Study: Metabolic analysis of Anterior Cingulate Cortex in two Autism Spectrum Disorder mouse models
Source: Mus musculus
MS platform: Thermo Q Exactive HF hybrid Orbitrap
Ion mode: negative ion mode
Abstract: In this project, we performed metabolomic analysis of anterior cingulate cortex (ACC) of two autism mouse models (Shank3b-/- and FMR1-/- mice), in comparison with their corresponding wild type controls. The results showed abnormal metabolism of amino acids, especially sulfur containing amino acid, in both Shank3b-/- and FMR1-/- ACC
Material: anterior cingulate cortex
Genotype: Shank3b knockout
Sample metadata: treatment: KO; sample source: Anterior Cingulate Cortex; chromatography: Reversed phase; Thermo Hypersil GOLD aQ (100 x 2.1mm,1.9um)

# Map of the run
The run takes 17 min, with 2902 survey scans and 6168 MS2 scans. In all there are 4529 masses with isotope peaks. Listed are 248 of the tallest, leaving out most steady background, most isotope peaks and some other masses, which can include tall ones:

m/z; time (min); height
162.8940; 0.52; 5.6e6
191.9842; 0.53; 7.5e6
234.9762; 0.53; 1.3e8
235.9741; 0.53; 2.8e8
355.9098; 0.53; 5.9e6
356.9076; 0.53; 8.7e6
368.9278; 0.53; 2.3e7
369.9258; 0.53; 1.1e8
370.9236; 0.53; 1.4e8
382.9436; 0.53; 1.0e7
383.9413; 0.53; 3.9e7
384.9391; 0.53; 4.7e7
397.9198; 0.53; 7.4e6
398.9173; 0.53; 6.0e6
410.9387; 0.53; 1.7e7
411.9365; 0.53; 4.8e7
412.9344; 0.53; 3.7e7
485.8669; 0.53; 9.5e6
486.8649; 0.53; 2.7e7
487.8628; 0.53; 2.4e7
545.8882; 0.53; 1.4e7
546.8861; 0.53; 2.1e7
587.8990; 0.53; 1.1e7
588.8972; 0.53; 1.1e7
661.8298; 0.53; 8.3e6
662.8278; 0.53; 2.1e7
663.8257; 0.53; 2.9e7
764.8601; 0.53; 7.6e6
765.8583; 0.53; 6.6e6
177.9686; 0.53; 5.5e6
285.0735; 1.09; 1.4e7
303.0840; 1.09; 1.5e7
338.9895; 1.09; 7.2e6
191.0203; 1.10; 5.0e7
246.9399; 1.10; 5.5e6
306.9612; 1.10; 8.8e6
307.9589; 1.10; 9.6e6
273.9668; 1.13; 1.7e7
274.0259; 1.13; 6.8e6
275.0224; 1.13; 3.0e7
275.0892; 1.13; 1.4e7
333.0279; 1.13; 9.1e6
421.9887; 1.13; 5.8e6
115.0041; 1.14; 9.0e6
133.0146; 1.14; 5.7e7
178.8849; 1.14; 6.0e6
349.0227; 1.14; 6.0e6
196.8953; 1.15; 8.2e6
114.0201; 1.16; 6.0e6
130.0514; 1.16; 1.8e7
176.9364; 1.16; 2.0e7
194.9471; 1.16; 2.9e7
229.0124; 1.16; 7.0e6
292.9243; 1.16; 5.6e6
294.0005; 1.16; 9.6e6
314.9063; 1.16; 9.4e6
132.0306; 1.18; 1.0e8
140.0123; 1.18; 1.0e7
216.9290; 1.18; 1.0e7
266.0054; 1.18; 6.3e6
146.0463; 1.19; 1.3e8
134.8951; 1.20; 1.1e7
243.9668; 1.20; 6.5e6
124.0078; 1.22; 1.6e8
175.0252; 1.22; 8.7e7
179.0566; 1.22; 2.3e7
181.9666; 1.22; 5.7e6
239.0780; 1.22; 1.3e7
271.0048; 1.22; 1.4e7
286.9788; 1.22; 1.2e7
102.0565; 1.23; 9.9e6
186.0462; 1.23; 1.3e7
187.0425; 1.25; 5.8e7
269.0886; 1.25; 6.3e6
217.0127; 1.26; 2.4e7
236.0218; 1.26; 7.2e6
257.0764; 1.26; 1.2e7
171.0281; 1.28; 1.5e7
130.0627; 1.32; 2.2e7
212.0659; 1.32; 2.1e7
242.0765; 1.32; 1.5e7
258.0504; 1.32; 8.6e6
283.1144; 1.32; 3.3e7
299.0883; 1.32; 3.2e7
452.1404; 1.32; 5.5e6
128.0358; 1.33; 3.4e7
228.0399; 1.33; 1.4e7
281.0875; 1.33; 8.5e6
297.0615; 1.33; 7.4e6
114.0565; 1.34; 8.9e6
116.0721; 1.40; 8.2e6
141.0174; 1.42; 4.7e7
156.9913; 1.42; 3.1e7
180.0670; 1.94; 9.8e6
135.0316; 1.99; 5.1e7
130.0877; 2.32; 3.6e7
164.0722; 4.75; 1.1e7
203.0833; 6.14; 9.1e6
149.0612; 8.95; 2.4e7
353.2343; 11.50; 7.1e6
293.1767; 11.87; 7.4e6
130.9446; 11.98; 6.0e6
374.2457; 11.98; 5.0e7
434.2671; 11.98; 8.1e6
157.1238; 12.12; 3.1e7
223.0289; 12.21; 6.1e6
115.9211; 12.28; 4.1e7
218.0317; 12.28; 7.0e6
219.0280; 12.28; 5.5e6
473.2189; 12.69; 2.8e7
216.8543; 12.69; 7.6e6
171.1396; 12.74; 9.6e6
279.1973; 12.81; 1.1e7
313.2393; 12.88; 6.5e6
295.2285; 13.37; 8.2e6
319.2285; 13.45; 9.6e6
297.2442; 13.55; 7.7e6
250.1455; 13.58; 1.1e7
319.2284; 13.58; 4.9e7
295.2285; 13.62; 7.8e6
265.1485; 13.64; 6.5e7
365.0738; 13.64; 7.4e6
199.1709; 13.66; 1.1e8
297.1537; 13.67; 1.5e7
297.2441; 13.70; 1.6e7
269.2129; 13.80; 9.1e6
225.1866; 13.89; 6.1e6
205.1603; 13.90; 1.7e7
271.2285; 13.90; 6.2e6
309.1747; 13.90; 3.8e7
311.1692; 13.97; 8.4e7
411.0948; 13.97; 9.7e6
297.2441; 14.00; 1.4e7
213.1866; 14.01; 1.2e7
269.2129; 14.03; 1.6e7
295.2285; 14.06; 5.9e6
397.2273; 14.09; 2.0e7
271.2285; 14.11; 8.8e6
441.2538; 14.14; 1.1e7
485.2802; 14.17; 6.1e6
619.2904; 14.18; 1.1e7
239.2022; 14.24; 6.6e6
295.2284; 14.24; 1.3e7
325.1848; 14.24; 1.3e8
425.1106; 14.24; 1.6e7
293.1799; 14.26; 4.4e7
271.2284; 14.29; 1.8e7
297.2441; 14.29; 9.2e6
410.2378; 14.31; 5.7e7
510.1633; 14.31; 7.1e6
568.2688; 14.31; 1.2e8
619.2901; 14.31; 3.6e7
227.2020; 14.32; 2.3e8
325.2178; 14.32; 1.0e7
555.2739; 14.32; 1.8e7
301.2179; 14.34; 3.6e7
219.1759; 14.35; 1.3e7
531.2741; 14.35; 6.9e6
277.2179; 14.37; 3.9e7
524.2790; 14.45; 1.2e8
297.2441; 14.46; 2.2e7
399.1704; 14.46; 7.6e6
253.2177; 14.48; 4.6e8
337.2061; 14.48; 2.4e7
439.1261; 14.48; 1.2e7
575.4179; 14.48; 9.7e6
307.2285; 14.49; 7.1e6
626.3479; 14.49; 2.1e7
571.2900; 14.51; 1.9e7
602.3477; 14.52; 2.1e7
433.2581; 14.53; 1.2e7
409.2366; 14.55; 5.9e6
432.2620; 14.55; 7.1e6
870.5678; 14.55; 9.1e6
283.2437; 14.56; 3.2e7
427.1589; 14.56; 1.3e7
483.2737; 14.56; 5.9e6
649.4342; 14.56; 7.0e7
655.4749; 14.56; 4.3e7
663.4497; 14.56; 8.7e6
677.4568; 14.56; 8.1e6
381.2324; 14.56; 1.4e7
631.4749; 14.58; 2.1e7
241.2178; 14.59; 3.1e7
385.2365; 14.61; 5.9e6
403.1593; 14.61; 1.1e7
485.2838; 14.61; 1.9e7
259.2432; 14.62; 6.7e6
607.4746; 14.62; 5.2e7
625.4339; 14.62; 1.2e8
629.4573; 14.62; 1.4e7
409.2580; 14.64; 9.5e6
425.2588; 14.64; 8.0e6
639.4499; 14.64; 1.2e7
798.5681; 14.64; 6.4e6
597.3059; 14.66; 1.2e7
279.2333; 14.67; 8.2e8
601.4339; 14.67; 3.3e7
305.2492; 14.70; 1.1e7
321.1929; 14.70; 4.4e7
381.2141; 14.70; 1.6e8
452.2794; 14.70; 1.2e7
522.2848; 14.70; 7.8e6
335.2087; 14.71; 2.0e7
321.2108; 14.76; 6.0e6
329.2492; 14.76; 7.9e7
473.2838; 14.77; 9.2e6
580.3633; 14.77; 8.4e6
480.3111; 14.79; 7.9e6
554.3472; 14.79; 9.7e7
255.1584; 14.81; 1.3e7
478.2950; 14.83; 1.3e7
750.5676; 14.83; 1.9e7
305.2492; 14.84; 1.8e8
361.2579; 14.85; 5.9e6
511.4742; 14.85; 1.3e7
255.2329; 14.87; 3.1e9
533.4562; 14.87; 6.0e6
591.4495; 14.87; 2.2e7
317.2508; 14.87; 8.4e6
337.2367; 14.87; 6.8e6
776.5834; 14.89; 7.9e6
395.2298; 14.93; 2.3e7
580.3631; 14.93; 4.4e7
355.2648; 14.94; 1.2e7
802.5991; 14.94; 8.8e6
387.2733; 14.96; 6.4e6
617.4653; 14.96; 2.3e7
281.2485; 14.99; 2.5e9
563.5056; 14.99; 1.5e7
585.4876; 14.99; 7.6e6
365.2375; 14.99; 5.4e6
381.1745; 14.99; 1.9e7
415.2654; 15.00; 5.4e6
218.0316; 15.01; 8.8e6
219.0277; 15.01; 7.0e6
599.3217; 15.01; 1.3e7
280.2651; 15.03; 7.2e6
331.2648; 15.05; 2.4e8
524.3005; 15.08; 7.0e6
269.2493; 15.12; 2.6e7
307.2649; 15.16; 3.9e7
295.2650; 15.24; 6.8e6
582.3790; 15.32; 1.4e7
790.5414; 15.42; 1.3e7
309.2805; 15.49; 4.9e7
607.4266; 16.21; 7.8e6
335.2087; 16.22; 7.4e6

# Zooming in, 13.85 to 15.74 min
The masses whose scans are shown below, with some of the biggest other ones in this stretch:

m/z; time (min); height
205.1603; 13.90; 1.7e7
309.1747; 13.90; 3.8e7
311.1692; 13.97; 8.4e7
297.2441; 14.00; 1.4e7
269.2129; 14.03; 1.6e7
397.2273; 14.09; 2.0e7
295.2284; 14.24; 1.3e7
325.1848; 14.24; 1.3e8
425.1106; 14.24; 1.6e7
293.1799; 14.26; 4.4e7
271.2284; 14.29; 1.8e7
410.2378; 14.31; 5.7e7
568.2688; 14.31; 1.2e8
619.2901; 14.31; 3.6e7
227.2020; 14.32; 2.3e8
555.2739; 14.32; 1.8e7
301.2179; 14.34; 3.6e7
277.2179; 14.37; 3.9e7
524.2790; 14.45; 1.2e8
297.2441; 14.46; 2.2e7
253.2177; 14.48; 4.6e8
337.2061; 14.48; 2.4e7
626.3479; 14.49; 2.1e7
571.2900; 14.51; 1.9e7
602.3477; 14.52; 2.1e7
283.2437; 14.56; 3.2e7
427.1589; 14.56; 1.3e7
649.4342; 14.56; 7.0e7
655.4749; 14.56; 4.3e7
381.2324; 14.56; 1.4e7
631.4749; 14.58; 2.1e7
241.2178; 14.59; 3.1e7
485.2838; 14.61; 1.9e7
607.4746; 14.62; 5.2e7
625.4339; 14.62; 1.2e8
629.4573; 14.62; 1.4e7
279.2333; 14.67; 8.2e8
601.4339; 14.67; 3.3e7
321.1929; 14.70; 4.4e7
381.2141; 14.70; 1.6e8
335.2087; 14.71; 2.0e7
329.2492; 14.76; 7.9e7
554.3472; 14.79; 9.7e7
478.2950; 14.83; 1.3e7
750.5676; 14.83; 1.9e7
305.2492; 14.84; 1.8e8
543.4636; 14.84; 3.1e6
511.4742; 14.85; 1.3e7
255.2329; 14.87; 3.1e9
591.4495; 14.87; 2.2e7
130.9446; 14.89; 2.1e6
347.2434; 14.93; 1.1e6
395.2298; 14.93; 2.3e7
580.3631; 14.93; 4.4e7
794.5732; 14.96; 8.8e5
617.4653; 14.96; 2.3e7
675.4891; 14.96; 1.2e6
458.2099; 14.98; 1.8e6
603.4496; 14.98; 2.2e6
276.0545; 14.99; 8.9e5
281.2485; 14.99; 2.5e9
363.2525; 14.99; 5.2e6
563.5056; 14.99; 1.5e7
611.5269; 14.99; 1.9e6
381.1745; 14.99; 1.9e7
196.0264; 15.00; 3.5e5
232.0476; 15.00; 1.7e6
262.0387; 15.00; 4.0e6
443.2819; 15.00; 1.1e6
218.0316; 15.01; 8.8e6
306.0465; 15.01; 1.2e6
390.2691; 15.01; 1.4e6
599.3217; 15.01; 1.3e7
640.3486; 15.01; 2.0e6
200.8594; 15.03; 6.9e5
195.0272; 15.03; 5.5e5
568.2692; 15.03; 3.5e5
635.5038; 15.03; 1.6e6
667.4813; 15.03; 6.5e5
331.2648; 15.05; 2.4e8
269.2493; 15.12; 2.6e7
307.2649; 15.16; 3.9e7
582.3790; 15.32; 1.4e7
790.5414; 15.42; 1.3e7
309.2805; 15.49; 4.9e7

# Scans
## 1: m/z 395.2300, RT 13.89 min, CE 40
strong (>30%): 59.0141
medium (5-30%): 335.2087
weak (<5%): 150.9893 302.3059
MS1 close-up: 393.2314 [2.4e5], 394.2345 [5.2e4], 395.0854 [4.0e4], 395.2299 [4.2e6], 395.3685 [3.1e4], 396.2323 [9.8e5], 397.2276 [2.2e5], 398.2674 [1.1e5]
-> Formula only (level 4): ion C18H35O9-; adduct uncertain.
Peak assignments:
59.0141 = C2H3O2-
335.2087 = C16H31O7- (C2H4O2 lost)

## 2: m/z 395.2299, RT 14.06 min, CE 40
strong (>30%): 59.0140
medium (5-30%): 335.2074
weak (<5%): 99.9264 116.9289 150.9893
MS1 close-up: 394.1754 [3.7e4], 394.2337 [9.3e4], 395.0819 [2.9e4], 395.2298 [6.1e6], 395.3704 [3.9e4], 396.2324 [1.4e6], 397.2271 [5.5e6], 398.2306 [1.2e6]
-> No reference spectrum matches. Ranked ion formulas (unconfirmed): C18H35O9- 0.75. Under C18H35O9-: assigned ions: 335.2074 C16H31O7-, 59.0140 C2H3O2-.

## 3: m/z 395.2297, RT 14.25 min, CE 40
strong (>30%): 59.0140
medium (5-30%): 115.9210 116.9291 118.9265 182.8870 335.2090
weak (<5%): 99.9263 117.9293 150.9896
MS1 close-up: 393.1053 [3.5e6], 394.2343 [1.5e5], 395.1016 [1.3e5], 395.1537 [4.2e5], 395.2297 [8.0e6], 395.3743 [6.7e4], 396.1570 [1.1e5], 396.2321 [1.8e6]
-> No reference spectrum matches. Ranked ion formulas (unconfirmed): C18H35O9- 0.41.

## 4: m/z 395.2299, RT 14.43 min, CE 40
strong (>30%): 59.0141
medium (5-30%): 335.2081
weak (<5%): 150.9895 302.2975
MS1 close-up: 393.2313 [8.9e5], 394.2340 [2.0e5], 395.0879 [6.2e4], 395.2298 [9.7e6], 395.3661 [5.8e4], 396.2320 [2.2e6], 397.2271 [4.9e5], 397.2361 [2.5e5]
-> Level 4: C18H35O9-.
Peak assignments:
59.0141 = C2H3O2-
335.2081 = C16H31O7- (C2H4O2 lost)

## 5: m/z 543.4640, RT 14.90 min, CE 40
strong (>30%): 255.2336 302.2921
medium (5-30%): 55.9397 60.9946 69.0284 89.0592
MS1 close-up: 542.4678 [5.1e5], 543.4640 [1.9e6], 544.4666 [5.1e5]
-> Tentative composition C32H63O6-. Estimated probability 0.57.
Peak assignments:
255.2336 = C16H31O2-

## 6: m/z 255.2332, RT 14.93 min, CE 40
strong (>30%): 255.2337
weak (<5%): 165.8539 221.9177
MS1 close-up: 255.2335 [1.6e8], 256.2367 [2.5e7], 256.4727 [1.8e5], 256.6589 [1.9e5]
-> Tentative composition C16H31O2-. Possibly formed in the source.

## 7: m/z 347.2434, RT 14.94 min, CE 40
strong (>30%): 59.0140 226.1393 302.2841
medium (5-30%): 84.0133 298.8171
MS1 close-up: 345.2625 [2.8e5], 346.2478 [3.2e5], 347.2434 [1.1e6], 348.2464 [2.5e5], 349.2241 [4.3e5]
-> Tentative composition C18H35O6-. A better scan would help confirm this.

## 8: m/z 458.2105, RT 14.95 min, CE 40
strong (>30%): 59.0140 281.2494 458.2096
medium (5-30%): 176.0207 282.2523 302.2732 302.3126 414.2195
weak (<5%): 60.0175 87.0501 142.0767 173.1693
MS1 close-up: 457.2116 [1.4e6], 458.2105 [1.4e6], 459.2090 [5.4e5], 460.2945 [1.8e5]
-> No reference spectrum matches. Formula: undetermined. Neutral losses: CO2 to 414.2195.

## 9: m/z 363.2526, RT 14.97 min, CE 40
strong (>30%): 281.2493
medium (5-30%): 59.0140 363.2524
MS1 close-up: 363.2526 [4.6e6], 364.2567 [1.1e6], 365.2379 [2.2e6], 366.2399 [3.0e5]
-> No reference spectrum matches. Ranked ion formulas (unconfirmed): C20H34F3O2- 0.32.

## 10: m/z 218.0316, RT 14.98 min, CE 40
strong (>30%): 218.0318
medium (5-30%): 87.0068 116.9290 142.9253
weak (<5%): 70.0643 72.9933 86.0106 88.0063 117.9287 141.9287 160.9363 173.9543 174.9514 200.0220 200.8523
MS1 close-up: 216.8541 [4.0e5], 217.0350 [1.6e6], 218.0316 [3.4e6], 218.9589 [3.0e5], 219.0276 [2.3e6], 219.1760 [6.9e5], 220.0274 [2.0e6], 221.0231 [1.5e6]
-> Reads as inorganic or metal-containing ion. A better scan would help confirm this. Estimated probability 0.78.

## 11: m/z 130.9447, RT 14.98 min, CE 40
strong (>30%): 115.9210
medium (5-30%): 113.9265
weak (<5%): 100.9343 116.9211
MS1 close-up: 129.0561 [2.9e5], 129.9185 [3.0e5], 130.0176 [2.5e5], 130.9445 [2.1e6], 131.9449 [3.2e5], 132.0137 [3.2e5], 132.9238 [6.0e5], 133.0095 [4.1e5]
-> Reads as inorganic or metal-containing ion. Estimated probability 0.80.

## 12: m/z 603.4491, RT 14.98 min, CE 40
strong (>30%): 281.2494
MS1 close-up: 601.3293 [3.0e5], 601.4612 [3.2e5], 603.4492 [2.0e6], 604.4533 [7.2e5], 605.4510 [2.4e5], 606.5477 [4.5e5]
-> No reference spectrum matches. Ranked ion formulas (unconfirmed): C33H63O9- 0.80. Top candidate: [M-H]- of C33H64O9.

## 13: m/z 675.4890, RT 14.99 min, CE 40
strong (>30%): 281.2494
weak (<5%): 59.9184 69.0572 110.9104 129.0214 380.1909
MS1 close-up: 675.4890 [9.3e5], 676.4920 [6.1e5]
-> Tentative composition C40H67O8-. A better scan would help confirm this. Estimated probability 0.70.
Peak assignments:
281.2494 = C18H33O2-

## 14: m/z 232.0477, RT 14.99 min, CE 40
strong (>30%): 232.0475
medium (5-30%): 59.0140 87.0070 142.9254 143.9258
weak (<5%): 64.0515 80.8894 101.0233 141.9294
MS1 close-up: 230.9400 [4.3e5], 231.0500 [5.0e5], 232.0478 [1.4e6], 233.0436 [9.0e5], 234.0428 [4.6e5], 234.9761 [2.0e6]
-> Reads as inorganic or metal-containing ion. A better scan would help confirm this. Estimated probability 0.78.

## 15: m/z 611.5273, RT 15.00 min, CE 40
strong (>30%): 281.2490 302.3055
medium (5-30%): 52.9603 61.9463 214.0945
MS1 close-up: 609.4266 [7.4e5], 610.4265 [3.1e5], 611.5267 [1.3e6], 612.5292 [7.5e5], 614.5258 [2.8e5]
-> Tentative composition C37H71O6-.

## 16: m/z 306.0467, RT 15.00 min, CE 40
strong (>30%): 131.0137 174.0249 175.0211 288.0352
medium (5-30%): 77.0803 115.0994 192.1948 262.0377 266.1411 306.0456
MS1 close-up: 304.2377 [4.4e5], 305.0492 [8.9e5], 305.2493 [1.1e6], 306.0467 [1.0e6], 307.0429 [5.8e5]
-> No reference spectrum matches. Formula: undetermined. Neutral losses: H2O to 288.0352.

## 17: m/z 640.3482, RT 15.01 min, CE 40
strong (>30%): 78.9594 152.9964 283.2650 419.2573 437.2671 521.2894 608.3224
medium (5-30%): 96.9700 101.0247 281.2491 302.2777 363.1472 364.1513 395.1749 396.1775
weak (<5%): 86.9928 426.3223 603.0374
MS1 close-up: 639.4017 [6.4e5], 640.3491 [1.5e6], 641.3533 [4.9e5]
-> Tentative composition C29H55NO12P-. Estimated probability 0.57.
Peak assignments:
78.9594 = O3P-
96.9700 = H2O4P-
101.0247 = C4H5O3-
152.9964 = C3H6O5P-
281.2491 = C18H33O2-
283.2650 = C18H35O2-
419.2573 = C21H40O6P-
426.3223 = C24H44NO5-
437.2671 = C21H42O7P-
521.2894 = C25H46O9P-
608.3224 = C28H51NO11P- (CH4O lost)

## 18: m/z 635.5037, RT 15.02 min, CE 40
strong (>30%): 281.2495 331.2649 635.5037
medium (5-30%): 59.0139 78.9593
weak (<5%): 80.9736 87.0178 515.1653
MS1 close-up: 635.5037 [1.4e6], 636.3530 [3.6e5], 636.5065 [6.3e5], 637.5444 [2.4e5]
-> Tentative composition C40H68NaO4-. Another ion of the same compound would help confirm this. Estimated probability 0.69.
Peak assignments:
59.0139 = C2H3O2-
281.2495 = C18H33O2-
331.2649 = C22H35O2-
635.5037 = C40H68NaO4- (precursor)

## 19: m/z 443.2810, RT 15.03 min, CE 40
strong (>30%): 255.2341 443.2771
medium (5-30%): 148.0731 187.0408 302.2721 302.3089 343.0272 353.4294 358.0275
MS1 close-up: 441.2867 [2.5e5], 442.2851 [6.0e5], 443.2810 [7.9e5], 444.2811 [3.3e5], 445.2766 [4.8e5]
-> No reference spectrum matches. Ranked ion formulas (unconfirmed): C22H40ClN4O3- 0.10.

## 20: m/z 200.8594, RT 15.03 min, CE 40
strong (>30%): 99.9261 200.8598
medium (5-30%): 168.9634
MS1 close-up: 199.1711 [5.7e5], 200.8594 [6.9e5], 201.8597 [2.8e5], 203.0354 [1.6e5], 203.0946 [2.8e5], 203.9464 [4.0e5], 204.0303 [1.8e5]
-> Reads as inorganic or metal-containing ion. Estimated probability 0.80.

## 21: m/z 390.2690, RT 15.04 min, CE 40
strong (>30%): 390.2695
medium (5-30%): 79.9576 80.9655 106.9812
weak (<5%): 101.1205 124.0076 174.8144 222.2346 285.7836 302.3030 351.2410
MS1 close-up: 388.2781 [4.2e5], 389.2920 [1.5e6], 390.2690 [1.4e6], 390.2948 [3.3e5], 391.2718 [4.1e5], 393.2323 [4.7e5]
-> Tentatively Tau-C18:0, CCCCCCCCCCCCCCCCCC(=O)NCCS(=O)(=O)O or a related isomer (C20H41NO4S, [M-H]-). Estimated probability 0.59. Likely class: Fatty Acyls.
Peak assignments:
80.9655 = HO3S-
106.9812 = C2H3O3S-
124.0076 = C2H6NO3S-
390.2695 = C20H40NO4S- (precursor)

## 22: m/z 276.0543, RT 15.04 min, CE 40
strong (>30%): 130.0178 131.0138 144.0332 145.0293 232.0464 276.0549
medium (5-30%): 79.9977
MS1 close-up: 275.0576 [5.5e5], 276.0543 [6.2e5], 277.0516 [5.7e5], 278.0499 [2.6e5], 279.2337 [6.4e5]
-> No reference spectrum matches. Ranked ion formulas (unconfirmed): C13H11ClN3O2- 0.10.

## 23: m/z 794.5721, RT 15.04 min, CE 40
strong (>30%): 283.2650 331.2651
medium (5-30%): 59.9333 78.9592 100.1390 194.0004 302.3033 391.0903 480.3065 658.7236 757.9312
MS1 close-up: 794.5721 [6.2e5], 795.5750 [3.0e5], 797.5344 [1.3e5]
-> A weak lead: PE 40:4, C45H82NO8P, [M-H]-. Estimated probability 0.50.
Peak assignments:
78.9592 = O3P-
283.2650 = C18H35O2-
331.2651 = C22H35O2-

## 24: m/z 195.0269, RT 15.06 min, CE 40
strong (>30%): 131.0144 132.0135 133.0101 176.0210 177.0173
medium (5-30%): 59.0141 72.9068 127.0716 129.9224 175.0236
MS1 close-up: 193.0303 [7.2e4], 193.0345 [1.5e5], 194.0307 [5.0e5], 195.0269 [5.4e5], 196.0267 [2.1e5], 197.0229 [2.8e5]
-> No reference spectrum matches. Formula: undetermined. Neutral losses: H2O to 177.0173.

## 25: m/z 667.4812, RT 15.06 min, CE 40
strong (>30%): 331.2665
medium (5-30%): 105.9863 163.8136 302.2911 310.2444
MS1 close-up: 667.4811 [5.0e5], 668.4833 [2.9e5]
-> Tentative composition C38H67O9-. A better scan would help confirm this. Estimated probability 0.69.
Peak assignments:
331.2665 = C22H35O2-

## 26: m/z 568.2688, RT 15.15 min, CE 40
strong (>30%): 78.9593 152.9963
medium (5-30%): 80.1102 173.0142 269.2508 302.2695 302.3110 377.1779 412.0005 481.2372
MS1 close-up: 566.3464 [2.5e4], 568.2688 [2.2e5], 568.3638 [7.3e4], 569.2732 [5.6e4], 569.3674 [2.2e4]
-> Probably LPS 22:6, C28H44NO9P, as [M-H]-. Estimated probability 0.83.
Peak assignments:
78.9593 = O3P-
152.9963 = C3H6O5P-
481.2372 = C25H38O7P- (C3H5NO2 lost)

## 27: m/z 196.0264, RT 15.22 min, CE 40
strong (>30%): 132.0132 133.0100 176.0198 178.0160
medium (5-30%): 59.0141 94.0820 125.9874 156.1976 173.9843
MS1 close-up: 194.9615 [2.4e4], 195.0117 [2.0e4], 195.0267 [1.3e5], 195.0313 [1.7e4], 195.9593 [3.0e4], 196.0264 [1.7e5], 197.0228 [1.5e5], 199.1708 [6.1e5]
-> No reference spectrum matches. Formula: undetermined. Neutral losses: H2O to 178.0160, HF to 176.0198.

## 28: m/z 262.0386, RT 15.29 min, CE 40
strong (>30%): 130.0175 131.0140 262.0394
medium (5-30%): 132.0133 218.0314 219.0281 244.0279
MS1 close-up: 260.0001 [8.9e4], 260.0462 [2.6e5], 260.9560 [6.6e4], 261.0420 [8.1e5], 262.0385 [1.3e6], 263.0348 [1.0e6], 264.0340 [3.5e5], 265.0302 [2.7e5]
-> Reads as metal adduct ion. Estimated probability 0.60.

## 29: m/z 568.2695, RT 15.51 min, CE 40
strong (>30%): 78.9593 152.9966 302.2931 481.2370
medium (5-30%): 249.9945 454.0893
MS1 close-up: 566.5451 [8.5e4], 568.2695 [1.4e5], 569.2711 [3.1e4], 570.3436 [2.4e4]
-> Probably LPS 22:6, C28H44NO9P, as [M-H]-. Estimated probability 0.83.
Peak assignments:
78.9593 = O3P-
152.9966 = C3H6O5P-
481.2370 = C25H38O7P- (C3H5NO2 lost)

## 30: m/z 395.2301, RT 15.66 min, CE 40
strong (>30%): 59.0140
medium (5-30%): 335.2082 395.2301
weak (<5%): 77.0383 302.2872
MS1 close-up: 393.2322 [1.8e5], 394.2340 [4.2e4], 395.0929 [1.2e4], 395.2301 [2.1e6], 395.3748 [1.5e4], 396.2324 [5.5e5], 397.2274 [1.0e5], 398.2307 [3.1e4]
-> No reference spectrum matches. Ranked ion formulas (unconfirmed): C18H35O9- 0.85. Under C18H35O9-: assigned ions: 335.2082 C16H31O7-, 59.0140 C2H3O2-.

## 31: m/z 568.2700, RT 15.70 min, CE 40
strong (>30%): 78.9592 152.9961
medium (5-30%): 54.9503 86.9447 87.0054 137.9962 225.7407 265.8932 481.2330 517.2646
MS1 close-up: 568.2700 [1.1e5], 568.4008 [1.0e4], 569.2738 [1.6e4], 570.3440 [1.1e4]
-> Probably LPS 22:6, C28H44NO9P, as [M-H]-. Estimated probability 0.80.
Peak assignments:
78.9592 = O3P-
137.9962 = C2H5NO4P-
152.9961 = C3H6O5P-

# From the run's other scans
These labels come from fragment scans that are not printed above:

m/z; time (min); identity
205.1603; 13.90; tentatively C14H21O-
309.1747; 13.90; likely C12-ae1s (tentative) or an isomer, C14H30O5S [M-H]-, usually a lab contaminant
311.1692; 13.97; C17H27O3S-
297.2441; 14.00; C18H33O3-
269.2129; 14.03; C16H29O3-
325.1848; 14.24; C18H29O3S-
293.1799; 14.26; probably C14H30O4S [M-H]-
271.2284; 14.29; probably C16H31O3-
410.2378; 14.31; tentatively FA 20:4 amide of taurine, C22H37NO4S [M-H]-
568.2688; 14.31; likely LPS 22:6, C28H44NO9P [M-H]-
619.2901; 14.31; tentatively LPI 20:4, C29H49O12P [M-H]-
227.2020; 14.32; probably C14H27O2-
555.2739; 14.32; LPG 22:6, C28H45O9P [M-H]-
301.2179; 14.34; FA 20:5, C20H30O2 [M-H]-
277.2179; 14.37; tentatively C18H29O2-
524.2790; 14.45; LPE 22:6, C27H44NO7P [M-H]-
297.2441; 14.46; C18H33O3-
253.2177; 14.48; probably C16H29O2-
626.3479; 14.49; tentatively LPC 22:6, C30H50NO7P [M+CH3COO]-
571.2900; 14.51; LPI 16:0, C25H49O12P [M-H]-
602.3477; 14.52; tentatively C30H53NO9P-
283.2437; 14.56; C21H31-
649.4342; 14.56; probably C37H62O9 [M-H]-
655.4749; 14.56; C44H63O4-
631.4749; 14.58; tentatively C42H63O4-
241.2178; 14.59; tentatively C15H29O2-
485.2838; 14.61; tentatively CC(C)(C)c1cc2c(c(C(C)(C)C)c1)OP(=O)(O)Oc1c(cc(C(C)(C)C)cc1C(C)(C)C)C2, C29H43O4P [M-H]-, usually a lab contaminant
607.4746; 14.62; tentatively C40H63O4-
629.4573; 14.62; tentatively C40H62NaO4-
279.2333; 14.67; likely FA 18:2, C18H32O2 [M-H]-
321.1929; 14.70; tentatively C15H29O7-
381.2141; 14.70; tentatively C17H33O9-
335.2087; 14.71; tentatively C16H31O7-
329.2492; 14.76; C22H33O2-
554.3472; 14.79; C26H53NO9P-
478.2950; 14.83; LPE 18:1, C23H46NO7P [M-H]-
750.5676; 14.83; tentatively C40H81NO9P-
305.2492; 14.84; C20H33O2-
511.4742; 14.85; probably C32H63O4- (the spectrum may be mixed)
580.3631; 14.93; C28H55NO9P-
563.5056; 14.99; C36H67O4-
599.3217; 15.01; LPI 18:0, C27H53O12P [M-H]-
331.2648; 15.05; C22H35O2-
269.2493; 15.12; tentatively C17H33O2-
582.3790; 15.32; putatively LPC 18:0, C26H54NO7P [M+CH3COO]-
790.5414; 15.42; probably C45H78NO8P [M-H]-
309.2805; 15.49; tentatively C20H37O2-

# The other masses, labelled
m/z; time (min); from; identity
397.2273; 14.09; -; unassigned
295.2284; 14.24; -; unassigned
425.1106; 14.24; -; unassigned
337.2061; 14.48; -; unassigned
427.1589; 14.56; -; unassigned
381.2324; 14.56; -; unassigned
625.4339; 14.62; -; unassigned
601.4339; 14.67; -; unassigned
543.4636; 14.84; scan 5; tentatively C32H63O6-
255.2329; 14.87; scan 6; tentatively C16H31O2-
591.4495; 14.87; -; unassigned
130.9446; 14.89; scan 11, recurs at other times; probably an inorganic or metal-containing ion (perhaps background, or a peak's tail)
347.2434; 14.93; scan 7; tentatively C18H35O6-
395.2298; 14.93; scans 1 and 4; C18H35O9-
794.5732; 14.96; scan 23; tentatively PE 40:4, C45H82NO8P [M-H]-
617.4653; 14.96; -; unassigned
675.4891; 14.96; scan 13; tentatively C40H67O8-
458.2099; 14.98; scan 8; unassigned
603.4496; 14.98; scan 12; unassigned
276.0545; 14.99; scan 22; unassigned
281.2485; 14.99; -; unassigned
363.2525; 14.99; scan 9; unassigned
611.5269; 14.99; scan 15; tentatively C37H71O6-
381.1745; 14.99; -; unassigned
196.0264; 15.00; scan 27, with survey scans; probably an isotope peak of 194.0309
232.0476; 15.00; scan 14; probably an inorganic or metal-containing ion
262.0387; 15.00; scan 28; probably a metal adduct ion
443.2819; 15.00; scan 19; unassigned
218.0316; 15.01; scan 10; probably an inorganic or metal-containing ion
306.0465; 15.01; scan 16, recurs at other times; unassigned (perhaps background, or a peak's tail)
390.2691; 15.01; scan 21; tentatively Tau-C18:0 or an isomer, C20H41NO4S [M-H]-
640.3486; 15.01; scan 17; tentatively C29H55NO12P-
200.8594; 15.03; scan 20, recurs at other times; probably an inorganic or metal-containing ion (perhaps background, or a peak's tail)
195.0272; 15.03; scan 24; unassigned
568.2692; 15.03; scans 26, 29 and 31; likely LPS 22:6, C28H44NO9P [M-H]-
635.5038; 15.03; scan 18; tentatively C40H68NaO4-
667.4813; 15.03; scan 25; tentatively C38H67O9-
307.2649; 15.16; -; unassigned